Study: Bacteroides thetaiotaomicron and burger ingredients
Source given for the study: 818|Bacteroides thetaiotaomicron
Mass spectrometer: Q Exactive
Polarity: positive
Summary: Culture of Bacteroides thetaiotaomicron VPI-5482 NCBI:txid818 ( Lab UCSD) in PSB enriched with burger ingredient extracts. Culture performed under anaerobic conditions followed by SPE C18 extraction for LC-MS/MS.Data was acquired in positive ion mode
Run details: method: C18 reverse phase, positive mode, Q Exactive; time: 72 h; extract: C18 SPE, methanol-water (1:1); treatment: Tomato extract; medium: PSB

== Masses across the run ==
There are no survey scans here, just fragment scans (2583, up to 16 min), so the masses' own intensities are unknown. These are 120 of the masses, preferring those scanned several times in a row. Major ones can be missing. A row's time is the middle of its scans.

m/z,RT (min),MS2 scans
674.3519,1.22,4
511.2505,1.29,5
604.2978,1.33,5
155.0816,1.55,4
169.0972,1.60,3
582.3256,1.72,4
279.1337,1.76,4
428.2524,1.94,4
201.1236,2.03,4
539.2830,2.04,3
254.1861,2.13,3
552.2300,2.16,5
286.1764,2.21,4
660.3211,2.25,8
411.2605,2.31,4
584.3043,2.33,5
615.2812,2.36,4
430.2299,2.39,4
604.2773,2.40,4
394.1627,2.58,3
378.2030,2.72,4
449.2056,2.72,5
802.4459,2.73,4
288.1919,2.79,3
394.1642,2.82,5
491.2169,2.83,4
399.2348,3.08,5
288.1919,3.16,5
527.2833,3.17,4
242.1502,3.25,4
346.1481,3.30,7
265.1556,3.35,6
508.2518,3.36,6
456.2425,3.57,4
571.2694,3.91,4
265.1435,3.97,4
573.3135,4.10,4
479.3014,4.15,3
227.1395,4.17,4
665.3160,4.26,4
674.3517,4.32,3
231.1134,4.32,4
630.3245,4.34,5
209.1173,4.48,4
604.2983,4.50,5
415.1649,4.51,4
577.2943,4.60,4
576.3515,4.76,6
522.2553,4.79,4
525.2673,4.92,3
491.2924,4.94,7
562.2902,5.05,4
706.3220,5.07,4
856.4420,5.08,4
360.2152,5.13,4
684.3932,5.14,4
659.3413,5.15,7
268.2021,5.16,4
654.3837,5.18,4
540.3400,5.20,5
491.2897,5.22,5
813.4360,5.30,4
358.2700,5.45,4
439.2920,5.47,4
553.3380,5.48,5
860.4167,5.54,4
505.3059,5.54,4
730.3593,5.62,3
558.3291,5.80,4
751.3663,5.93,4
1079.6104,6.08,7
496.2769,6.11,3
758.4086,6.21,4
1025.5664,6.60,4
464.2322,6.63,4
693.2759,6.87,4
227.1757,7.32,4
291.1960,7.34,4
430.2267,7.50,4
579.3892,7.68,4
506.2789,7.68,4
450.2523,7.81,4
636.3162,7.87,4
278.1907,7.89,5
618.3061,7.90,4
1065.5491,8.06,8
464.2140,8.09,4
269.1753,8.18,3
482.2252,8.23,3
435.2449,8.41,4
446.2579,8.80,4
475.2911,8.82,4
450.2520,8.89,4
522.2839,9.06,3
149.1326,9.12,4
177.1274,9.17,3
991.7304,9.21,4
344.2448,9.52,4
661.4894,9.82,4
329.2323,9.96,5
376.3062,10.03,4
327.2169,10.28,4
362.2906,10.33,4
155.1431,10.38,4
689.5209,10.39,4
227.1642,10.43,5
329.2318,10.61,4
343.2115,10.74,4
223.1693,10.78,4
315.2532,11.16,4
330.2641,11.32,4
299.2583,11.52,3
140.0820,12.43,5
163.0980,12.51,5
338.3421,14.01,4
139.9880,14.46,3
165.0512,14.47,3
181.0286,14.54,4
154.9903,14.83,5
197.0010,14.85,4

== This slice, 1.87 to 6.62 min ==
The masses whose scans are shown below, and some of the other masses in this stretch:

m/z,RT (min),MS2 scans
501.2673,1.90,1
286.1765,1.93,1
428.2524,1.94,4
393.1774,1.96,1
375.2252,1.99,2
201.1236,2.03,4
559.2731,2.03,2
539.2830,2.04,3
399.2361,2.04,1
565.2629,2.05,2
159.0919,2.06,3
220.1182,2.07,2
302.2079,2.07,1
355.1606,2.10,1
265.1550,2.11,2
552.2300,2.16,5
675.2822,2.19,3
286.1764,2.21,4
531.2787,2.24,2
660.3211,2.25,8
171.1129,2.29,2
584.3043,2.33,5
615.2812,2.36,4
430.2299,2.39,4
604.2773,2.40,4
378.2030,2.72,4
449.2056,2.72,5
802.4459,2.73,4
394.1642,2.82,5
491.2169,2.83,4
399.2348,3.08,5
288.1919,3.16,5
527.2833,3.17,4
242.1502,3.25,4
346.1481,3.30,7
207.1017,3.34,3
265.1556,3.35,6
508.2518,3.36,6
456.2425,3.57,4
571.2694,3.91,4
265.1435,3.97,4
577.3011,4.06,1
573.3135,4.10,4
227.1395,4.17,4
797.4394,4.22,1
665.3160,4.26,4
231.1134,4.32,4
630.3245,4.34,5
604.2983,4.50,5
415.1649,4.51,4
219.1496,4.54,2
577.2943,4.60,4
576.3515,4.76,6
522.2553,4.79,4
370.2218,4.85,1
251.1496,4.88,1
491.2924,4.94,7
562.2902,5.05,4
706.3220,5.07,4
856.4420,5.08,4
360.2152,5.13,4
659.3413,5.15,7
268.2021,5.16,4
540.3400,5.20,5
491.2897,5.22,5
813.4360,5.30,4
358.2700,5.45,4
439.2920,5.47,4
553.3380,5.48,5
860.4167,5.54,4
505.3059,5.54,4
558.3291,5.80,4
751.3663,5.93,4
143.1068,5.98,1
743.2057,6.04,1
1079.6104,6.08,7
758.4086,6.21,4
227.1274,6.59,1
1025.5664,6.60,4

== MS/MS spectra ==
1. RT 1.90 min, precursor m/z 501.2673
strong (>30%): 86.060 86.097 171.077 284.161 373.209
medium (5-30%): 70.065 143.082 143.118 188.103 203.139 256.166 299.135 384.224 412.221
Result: C21H37N6O8+; most likely C21H36N6O8 as [M+H]+. No structure assigned. Likely class: Carboxylic acids and derivatives.
Possible structures for C21H36N6O8 [M+H]+ (probability): CCC(C)C(NC(=O)CNC(=O)C1CC(O)CN1C(=O)C(C)NC(=O)CN)C(=O)NC(C)C(=O)O (in silico): 11%; something else: 89%
Peak assignments: 70.065 = C4H8N+; 86.060 = C4H8NO+; 86.097 = C5H12N+; 143.082 = C6H11N2O2+; 143.118 = C7H15N2O+; 171.077 = C7H11N2O3+; 188.103 = C7H14N3O3+; 203.139 = C9H19N2O3+; 256.166 = C12H22N3O3+; 284.161 = C13H22N3O4+; 299.135 = C12H19N4O5+; 373.209 = C16H29N4O6+; 384.224 = C17H30N5O5+

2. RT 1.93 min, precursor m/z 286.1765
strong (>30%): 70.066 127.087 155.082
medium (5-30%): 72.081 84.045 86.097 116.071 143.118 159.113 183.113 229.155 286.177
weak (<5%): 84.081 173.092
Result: C13H24N3O4+; most likely C13H23N3O4 as [M+H]+. No structure assigned.
Possible structures for C13H23N3O4 [M+H]+ (probability): Gly-Pro-Ile, CCC(C)C(NC(=O)C1CCCN1C(=O)CN)C(=O)O: 16%; Gly-Pro-Leu, CC(C)CC(NC(=O)C1CCCN1C(=O)CN)C(=O)O: 10%; something else: 74%
Peak assignments: 70.066 = C4H8N+; 72.081 = C4H10N+; 84.045 = C4H6NO+; 84.081 = C5H10N+; 86.097 = C5H12N+; 116.071 = C5H10NO2+; 127.087 = C6H11N2O+; 143.118 = C7H15N2O+; 155.082 = C7H11N2O2+; 159.113 = C7H15N2O2+; 173.092 = C7H13N2O3+; 183.113 = C9H15N2O2+; 229.155 = C11H21N2O3+; 286.177 = precursor

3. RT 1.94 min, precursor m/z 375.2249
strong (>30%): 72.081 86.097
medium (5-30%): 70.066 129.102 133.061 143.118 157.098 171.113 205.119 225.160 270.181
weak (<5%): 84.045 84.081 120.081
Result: Composition C16H31N4O6+; not identified further.
Peak assignments: 70.066 = C4H8N+; 72.081 = C4H10N+; 84.045 = C4H6NO+; 84.081 = C5H10N+; 86.097 = C5H12N+; 120.081 = C8H10N+; 129.102 = C6H13N2O+; 133.061 = C4H9N2O3+; 143.118 = C7H15N2O+; 157.098 = C7H13N2O2+; 171.113 = C8H15N2O2+; 205.119 = C8H17N2O4+; 225.160 = C12H21N2O2+; 270.181 = C13H24N3O3+

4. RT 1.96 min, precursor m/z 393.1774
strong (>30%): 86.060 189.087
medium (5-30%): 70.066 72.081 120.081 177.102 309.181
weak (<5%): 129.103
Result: C18H25N4O6+; most likely C18H24N4O6 as [M+H]+. No structure assigned.
Possible structures for C18H24N4O6 [M+H]+ (probability): NC(Cc1ccccc1)C(=O)NCC(=O)N1CC(O)CC1C(=O)NCC(=O)O (in silico): 19%; NCC(=O)NC(Cc1ccccc1)C(=O)N1CC(O)CC1C(=O)NCC(=O)O (in silico): 3%; something else: 78%
Peak assignments: 70.066 = C4H8N+; 72.081 = C4H10N+; 86.060 = C4H8NO+; 120.081 = C8H10N+; 129.103 = C6H13N2O+; 177.102 = C10H13N2O+; 189.087 = C7H13N2O4+; 309.181 = C16H25N2O4+

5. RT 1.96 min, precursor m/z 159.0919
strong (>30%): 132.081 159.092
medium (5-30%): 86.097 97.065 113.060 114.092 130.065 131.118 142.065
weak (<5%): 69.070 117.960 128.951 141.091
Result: Composition C10H11N2+; not identified further.
Peak assignments: 130.065 = C9H8N+; 132.081 = C9H10N+; 142.065 = C10H8N+; 159.092 = precursor

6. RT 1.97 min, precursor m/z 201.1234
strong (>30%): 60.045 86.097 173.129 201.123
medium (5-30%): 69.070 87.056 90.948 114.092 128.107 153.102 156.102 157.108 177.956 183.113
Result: Composition C9H17N2O3+; not identified further. May be an in-source fragment.
Peak assignments: 60.045 = C2H6NO+; 69.070 = C5H9+; 86.097 = C5H12N+; 87.056 = C3H7N2O+; 114.092 = C6H12NO+; 128.107 = C7H14NO+; 153.102 = C8H13N2O+; 156.102 = C8H14NO2+; 173.129 = C8H17N2O2+; 183.113 = C9H15N2O2+; 201.123 = precursor

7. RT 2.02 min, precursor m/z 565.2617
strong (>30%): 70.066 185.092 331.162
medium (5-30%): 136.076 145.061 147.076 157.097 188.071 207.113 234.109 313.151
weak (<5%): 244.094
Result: C25H37N6O9+; most likely C25H36N6O9 as [M+H]+. No structure assigned. Likely class: Polypeptides.
Possible structures for C25H36N6O9 [M+H]+ (probability): CC(N)C(=O)NC(Cc1ccc(O)cc1)C(=O)N1CCCC1C(=O)NC(CO)C(=O)NCC(=O)NC(C)C(=O)O (in silico): 17%; something else: 83%
Peak assignments: 70.066 = C4H8N+; 136.076 = C8H10NO+; 145.061 = C5H9N2O3+; 147.076 = C5H11N2O3+; 157.097 = C7H13N2O2+; 185.092 = C8H13N2O3+; 188.071 = C11H10NO2+; 207.113 = C11H15N2O2+; 234.109 = C8H16N3O5+; 244.094 = C9H14N3O5+; 313.151 = C13H21N4O5+; 331.162 = C13H23N4O6+

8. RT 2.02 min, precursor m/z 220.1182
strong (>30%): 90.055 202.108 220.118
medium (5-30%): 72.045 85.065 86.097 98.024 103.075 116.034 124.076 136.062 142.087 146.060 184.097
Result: [M+H]+, C9H17NO5, CC(C)(CO)C(O)C(=O)NCCC(=O)O, pantothenic acid [level 2].
Peak assignments: 72.045 = C3H6NO+; 85.065 = C5H9O+; 86.097 = C5H12N+; 90.055 = C3H8NO2+; 98.024 = C4H4NO2+; 103.075 = C5H11O2+; 116.034 = C4H6NO3+; 124.076 = C7H10NO+; 142.087 = C7H12NO2+; 184.097 = C9H14NO3+; 202.108 = C9H16NO4+; 220.118 = precursor

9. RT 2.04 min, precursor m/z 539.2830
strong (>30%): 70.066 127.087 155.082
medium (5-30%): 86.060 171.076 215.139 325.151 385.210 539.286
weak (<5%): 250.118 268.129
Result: C24H39N6O8+; most likely C24H38N6O8 as [M+H]+. No structure assigned. Likely class: Polypeptides.
Possible structures for C24H38N6O8 [M+H]+ (probability): CC(C)C(NC(=O)C1CCCN1C(=O)CNC(=O)C1CC(O)CN1C(=O)C1CCCN1C(=O)CN)C(=O)O (in silico): 15%; something else: 85%
Peak assignments: 70.066 = C4H8N+; 86.060 = C4H8NO+; 127.087 = C6H11N2O+; 155.082 = C7H11N2O2+; 171.076 = C7H11N2O3+; 215.139 = C10H19N2O3+; 250.118 = C12H16N3O3+; 268.129 = C12H18N3O4+; 325.151 = C14H21N4O5+; 385.210 = C17H29N4O6+; 539.286 = precursor

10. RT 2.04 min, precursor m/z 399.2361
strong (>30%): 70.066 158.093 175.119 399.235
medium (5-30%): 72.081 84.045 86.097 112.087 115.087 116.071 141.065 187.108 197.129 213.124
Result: Tentative: Pyroglutamylisoleucylarginine (C17H30N6O5, [M+H]+), C1CC(C(=O)NC(C(=O)NC(CCCN=C(N)N)C(=O)O)C(C)CC)NC1=O, or a close isomer.
Peak assignments: 70.066 = C4H8N+; 72.081 = C4H10N+; 84.045 = C4H6NO+; 86.097 = C5H12N+; 112.087 = C5H10N3+; 115.087 = C5H11N2O+; 116.071 = C5H10NO2+; 141.065 = C6H9N2O2+; 158.093 = C6H12N3O2+; 175.119 = C6H15N4O2+; 197.129 = C10H17N2O2+; 399.235 = precursor

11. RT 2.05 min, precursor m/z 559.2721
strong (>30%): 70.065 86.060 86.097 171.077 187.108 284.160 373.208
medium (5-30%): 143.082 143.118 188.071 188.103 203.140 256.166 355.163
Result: C23H39N6O10+; most likely C23H38N6O10 as [M+H]+. No structure assigned.
Peak assignments: 70.065 = C4H8N+; 86.060 = C4H8NO+; 86.097 = C5H12N+; 143.082 = C6H11N2O2+; 143.118 = C7H15N2O+; 171.077 = C7H11N2O3+; 187.108 = C8H15N2O3+; 188.071 = C11H10NO2+; 188.103 = C7H14N3O3+; 203.140 = C9H19N2O3+; 256.166 = C12H22N3O3+; 284.160 = C13H22N3O4+

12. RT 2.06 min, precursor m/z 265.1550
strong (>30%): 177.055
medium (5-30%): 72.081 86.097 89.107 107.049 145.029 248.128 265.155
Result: Putatively Feruloylputrescine (C14H20N2O3, [M+H]+): COc1cc(C=CC(=O)NCCCCN)ccc1O.
Peak assignments: 72.081 = C4H10N+; 89.107 = C4H13N2+; 145.029 = C9H5O2+; 177.055 = C10H9O3+ feruloyl acylium; 248.128 = C14H18NO3+; 265.155 = precursor

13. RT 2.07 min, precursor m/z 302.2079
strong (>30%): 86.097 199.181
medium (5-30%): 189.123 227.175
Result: C14H28N3O4+; most likely C14H27N3O4 as [M+H]+. No structure assigned.
Peak assignments: 86.097 = C5H12N+; 189.123 = C8H17N2O3+; 199.181 = C11H23N2O+; 227.175 = C12H23N2O2+

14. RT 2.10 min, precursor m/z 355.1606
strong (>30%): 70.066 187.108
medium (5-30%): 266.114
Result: C15H23N4O6+; most likely C15H22N4O6 as [M+H]+. No structure assigned.
Possible structures for C15H22N4O6 [M+H]+ (probability): CC(NC(=O)C1CCCN1C(=O)CNC(=O)C1CCC(=O)N1)C(=O)O (in silico): 21%; something else: 79%
Peak assignments: 70.066 = C4H8N+; 187.108 = C8H15N2O3+; 266.114 = C12H16N3O4+

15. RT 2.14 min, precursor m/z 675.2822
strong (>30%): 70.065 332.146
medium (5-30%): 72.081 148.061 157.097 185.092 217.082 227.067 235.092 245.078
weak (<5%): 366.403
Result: C27H43N6O14+; most likely C27H42N6O14 as [M+H]+. No structure assigned.
Possible structures for C27H42N6O14 [M+H]+ (probability): CC(C)C(NC(=O)C(CC(=O)O)NC(=O)C(N)CCC(=O)O)C(=O)N1CCCC1C(=O)NC(CO)C(=O)NC(CCC(=O)O)C(=O)O (in silico): 10%; something else: 90%
Peak assignments: 70.065 = C4H8N+; 72.081 = C4H10N+; 148.061 = C5H10NO4+; 157.097 = C7H13N2O2+; 185.092 = C8H13N2O3+; 217.082 = C8H13N2O5+; 235.092 = C8H15N2O6+; 245.078 = C10H9N6O2+; 332.146 = C13H22N3O7+

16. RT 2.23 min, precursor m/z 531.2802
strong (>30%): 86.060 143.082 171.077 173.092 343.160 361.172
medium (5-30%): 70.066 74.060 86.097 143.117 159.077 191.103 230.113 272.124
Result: C22H39N6O9+; most likely C22H38N6O9 as [M+H]+. No structure assigned.
Peak assignments: 70.066 = C4H8N+; 74.060 = C3H8NO+; 86.060 = C4H8NO+; 86.097 = C5H12N+; 143.082 = C6H11N2O2+; 143.117 = C7H15N2O+; 159.077 = C6H11N2O3+; 171.077 = C7H11N2O3+; 173.092 = C7H13N2O3+; 191.103 = C7H15N2O4+; 230.113 = C7H14N6O3+•; 272.124 = C11H18N3O5+; 361.172 = C14H25N4O7+

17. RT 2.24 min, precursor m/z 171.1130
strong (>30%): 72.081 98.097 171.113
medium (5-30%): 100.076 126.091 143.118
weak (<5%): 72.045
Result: Composition C8H15N2O2+; not identified further.
Peak assignments: 72.045 = C3H6NO+; 72.081 = C4H10N+; 98.097 = C6H12N+; 100.076 = C5H10NO+; 126.091 = C7H12NO+; 143.118 = C7H15N2O+; 171.113 = precursor

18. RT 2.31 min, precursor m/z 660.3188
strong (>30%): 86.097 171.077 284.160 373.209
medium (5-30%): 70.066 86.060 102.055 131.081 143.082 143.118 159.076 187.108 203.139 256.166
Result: C27H46N7O12+; most likely C27H45N7O12 as [M+H]+. No structure assigned.
Peak assignments: 70.066 = C4H8N+; 86.060 = C4H8NO+; 86.097 = C5H12N+; 102.055 = C4H8NO2+; 131.081 = C5H11N2O2+; 143.082 = C6H11N2O2+; 143.118 = C7H15N2O+; 159.076 = C6H11N2O3+; 171.077 = C7H11N2O3+; 187.108 = C8H15N2O3+; 203.139 = C9H19N2O3+; 256.166 = C12H22N3O3+; 284.160 = C13H22N3O4+

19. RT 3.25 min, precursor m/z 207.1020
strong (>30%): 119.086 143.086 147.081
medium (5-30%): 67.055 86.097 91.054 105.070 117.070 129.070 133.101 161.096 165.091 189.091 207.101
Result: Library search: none. Formula: undetermined. Losses from the precursor: H2O to 189.091, CH2O2 to 161.096, C2H4O2 to 147.081, CH2O2 + H2O to 143.086. Low-mass fragments fit 143.086 C11H11+, 133.101 C10H13+, 129.070 C10H9+, 119.086 C9H11+, 117.070 C9H9+, 105.070 C8H9+, 91.054 C7H7+, 86.097 C5H12N+, 67.055 C5H7+.

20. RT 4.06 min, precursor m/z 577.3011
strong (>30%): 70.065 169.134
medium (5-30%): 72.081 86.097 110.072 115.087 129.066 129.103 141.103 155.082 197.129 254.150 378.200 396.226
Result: Best ion formula, uncertain: C27H41N6O8+. This spectrum alone may not be enough to confirm it.
Peak assignments: 70.065 = C4H8N+; 72.081 = C4H10N+; 86.097 = C5H12N+; 110.072 = C5H8N3+; 115.087 = C5H11N2O+; 129.066 = C5H9N2O2+; 129.103 = C6H13N2O+; 141.103 = C7H13N2O+; 155.082 = C7H11N2O2+; 169.134 = C9H17N2O+; 197.129 = C10H17N2O2+; 254.150 = C12H20N3O3+

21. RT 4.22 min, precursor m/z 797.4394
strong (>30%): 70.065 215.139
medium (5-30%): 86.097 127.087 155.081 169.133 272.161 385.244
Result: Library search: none. Formula: undetermined. Low-mass fragments fit 155.081 C7H11N2O2+, 127.087 C6H11N2O+, 86.097 C5H12N+, 70.065 C4H8N+.

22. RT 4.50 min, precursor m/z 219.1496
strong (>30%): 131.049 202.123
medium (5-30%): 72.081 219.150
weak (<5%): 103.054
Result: Tentatively Cinnamoyl putrescin, NCCCCNC(=O)C=Cc1ccccc1 (C13H18N2O, [M+H]+). Likely class: Cinnamic acids and derivatives.
Possible structures for C13H18N2O [M+H]+ (probability): Cinnamoyl putrescin, NCCCCNC(=O)C=Cc1ccccc1: 67%; something else: 33%
Peak assignments: 72.081 = C4H10N+; 103.054 = C8H7+; 131.049 = C9H7O+; 202.123 = C13H16NO+; 219.150 = precursor

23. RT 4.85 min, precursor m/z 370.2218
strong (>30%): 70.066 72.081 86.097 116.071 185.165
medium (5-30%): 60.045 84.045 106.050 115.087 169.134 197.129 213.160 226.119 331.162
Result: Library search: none. Formula: undetermined. Low-mass fragments fit 169.134 C9H17N2O+, 116.071 C5H10NO2+, 115.087 C5H11N2O+, 106.050 C3H8NO3+, 86.097 C5H12N+, 84.045 C4H6NO+, 72.081 C4H10N+, 70.066 C4H8N+, 60.045 C2H6NO+.

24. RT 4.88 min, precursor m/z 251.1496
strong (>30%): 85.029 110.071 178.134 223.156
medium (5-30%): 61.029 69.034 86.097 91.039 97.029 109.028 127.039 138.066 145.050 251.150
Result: C11H23O6+; most likely C11H22O6 as [M+H]+. No structure assigned.

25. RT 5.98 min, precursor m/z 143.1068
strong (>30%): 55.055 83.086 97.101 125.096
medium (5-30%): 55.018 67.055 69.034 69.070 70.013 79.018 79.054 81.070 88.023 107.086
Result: Tentatively gamma-Octanolactone, CCCCC1CCC(=O)O1 or a related isomer (C8H14O2, [M+H]+). Likely class: Lactones.
Possible structures for C8H14O2 [M+H]+ (probability): gamma-Octanolactone, CCCCC1CCC(=O)O1: 49%; CCCC1CCCC(=O)O1: 17%; something else: 34%
Peak assignments: 55.018 = C3H3O+; 55.055 = C4H7+; 67.055 = C5H7+; 69.034 = C4H5O+; 69.070 = C5H9+; 79.054 = C6H7+; 81.070 = C6H9+; 83.086 = C6H11+; 97.101 = C7H13+; 107.086 = C8H11+; 125.096 = C8H13O+

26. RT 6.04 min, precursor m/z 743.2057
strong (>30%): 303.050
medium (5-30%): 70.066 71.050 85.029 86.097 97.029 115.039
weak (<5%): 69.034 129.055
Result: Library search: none. Formula: undetermined. Low-mass fragments fit 115.039 C5H7O3+, 97.029 C5H5O2+, 86.097 C5H12N+, 85.029 C4H5O2+, 71.050 C4H7O+, 70.066 C4H8N+.

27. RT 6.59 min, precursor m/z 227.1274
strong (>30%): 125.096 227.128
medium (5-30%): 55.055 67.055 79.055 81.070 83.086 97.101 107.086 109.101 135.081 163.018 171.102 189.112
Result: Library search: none. Formula: undetermined. Losses from the precursor: C6H10O4 to 81.070. Low-mass fragments fit 171.102 C9H15O3+, 135.081 C9H11O+, 125.096 C8H13O+, 109.101 C8H13+, 107.086 C8H11+, 97.101 C7H13+, 83.086 C6H11+, 81.070 C6H9+, 79.055 C6H7+, 67.055 C5H7+, 55.055 C4H7+.

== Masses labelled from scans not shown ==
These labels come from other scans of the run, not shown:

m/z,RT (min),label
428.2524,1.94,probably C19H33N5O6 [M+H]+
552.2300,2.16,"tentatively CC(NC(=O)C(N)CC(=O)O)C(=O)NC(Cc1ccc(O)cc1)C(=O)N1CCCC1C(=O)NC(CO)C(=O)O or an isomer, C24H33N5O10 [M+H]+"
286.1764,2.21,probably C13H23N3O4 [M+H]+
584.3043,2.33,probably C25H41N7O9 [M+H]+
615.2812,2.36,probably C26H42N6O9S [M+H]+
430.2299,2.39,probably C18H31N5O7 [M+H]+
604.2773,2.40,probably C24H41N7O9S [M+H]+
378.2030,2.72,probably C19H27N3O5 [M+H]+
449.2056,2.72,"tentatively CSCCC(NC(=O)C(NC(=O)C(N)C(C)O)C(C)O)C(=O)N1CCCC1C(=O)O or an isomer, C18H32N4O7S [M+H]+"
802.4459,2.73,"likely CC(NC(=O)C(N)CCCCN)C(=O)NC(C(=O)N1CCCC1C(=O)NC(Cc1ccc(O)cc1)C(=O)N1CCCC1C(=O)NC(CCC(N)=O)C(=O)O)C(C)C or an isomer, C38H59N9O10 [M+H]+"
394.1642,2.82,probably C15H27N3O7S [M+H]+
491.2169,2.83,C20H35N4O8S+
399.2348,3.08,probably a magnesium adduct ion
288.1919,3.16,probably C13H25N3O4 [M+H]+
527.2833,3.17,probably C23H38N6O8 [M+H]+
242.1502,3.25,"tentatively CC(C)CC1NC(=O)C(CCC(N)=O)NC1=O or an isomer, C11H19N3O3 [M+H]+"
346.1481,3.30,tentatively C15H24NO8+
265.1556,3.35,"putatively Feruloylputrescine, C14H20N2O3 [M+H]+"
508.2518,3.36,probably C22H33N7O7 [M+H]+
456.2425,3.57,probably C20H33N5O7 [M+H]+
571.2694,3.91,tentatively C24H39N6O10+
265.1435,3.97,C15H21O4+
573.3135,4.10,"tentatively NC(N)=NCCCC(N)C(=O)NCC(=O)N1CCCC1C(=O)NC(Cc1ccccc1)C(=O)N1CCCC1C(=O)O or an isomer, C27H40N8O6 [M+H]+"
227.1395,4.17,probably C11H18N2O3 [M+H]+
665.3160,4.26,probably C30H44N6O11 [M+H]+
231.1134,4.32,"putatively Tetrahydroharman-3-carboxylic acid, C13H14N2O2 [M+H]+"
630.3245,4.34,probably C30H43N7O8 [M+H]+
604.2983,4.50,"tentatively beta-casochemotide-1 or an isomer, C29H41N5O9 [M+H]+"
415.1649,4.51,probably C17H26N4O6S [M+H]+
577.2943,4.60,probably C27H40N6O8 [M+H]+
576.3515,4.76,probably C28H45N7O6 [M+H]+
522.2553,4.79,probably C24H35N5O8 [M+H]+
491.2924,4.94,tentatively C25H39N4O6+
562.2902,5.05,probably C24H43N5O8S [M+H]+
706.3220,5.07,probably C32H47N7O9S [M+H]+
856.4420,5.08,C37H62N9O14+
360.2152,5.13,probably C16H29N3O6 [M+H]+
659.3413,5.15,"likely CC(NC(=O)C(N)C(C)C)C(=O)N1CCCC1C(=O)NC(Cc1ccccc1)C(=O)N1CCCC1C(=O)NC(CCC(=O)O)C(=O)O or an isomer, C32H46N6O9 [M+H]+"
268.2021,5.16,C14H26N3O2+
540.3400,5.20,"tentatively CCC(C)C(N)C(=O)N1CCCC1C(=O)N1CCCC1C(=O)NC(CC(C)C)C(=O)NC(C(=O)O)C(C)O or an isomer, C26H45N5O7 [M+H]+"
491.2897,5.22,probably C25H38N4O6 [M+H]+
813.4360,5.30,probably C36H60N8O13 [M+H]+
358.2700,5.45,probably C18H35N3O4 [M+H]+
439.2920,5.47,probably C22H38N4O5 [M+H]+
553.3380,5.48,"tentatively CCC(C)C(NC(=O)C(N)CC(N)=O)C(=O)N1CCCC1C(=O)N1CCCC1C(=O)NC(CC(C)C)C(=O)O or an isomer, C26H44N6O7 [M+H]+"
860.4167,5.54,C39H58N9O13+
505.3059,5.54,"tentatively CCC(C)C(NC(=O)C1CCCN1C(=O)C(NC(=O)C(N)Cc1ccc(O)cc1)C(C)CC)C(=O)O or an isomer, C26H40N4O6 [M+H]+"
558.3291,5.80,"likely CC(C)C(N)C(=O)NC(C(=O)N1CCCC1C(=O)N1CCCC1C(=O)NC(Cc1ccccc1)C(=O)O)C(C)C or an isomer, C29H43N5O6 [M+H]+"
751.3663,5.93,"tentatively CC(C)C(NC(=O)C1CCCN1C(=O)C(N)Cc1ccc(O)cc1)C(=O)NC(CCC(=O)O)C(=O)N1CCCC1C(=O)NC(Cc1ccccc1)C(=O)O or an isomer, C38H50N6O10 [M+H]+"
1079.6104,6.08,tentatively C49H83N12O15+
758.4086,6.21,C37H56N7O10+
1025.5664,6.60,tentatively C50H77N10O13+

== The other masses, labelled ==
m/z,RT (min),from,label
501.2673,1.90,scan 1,probably C21H36N6O8 [M+H]+
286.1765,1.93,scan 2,probably C13H23N3O4 [M+H]+
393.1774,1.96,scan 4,probably C18H24N4O6 [M+H]+
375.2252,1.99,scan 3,C16H31N4O6+
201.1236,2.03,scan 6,C9H17N2O3+
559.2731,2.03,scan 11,probably C23H38N6O10 [M+H]+
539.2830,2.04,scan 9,probably C24H38N6O8 [M+H]+
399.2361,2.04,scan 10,"tentatively Pyroglutamylisoleucylarginine or an isomer, C17H30N6O5 [M+H]+"
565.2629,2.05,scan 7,probably C25H36N6O9 [M+H]+
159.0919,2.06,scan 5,C10H11N2+
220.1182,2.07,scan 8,"putatively pantothenic acid, C9H17NO5 [M+H]+"
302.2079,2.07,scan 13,probably C14H27N3O4 [M+H]+
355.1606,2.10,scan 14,probably C15H22N4O6 [M+H]+
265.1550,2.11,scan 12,"putatively Feruloylputrescine, C14H20N2O3 [M+H]+"
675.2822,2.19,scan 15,probably C27H42N6O14 [M+H]+
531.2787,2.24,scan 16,probably C22H38N6O9 [M+H]+
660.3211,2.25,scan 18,probably C27H45N7O12 [M+H]+
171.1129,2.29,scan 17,C8H15N2O2+
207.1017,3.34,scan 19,unknown
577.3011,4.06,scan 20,tentatively C27H41N6O8+
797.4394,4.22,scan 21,unknown
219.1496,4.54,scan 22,"tentatively Cinnamoyl putrescin, C13H18N2O [M+H]+"
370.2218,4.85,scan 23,unknown
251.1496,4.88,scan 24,probably C11H22O6 [M+H]+
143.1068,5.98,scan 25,"tentatively gamma-Octanolactone or an isomer, C8H14O2 [M+H]+"
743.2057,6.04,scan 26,unknown
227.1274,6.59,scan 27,unknown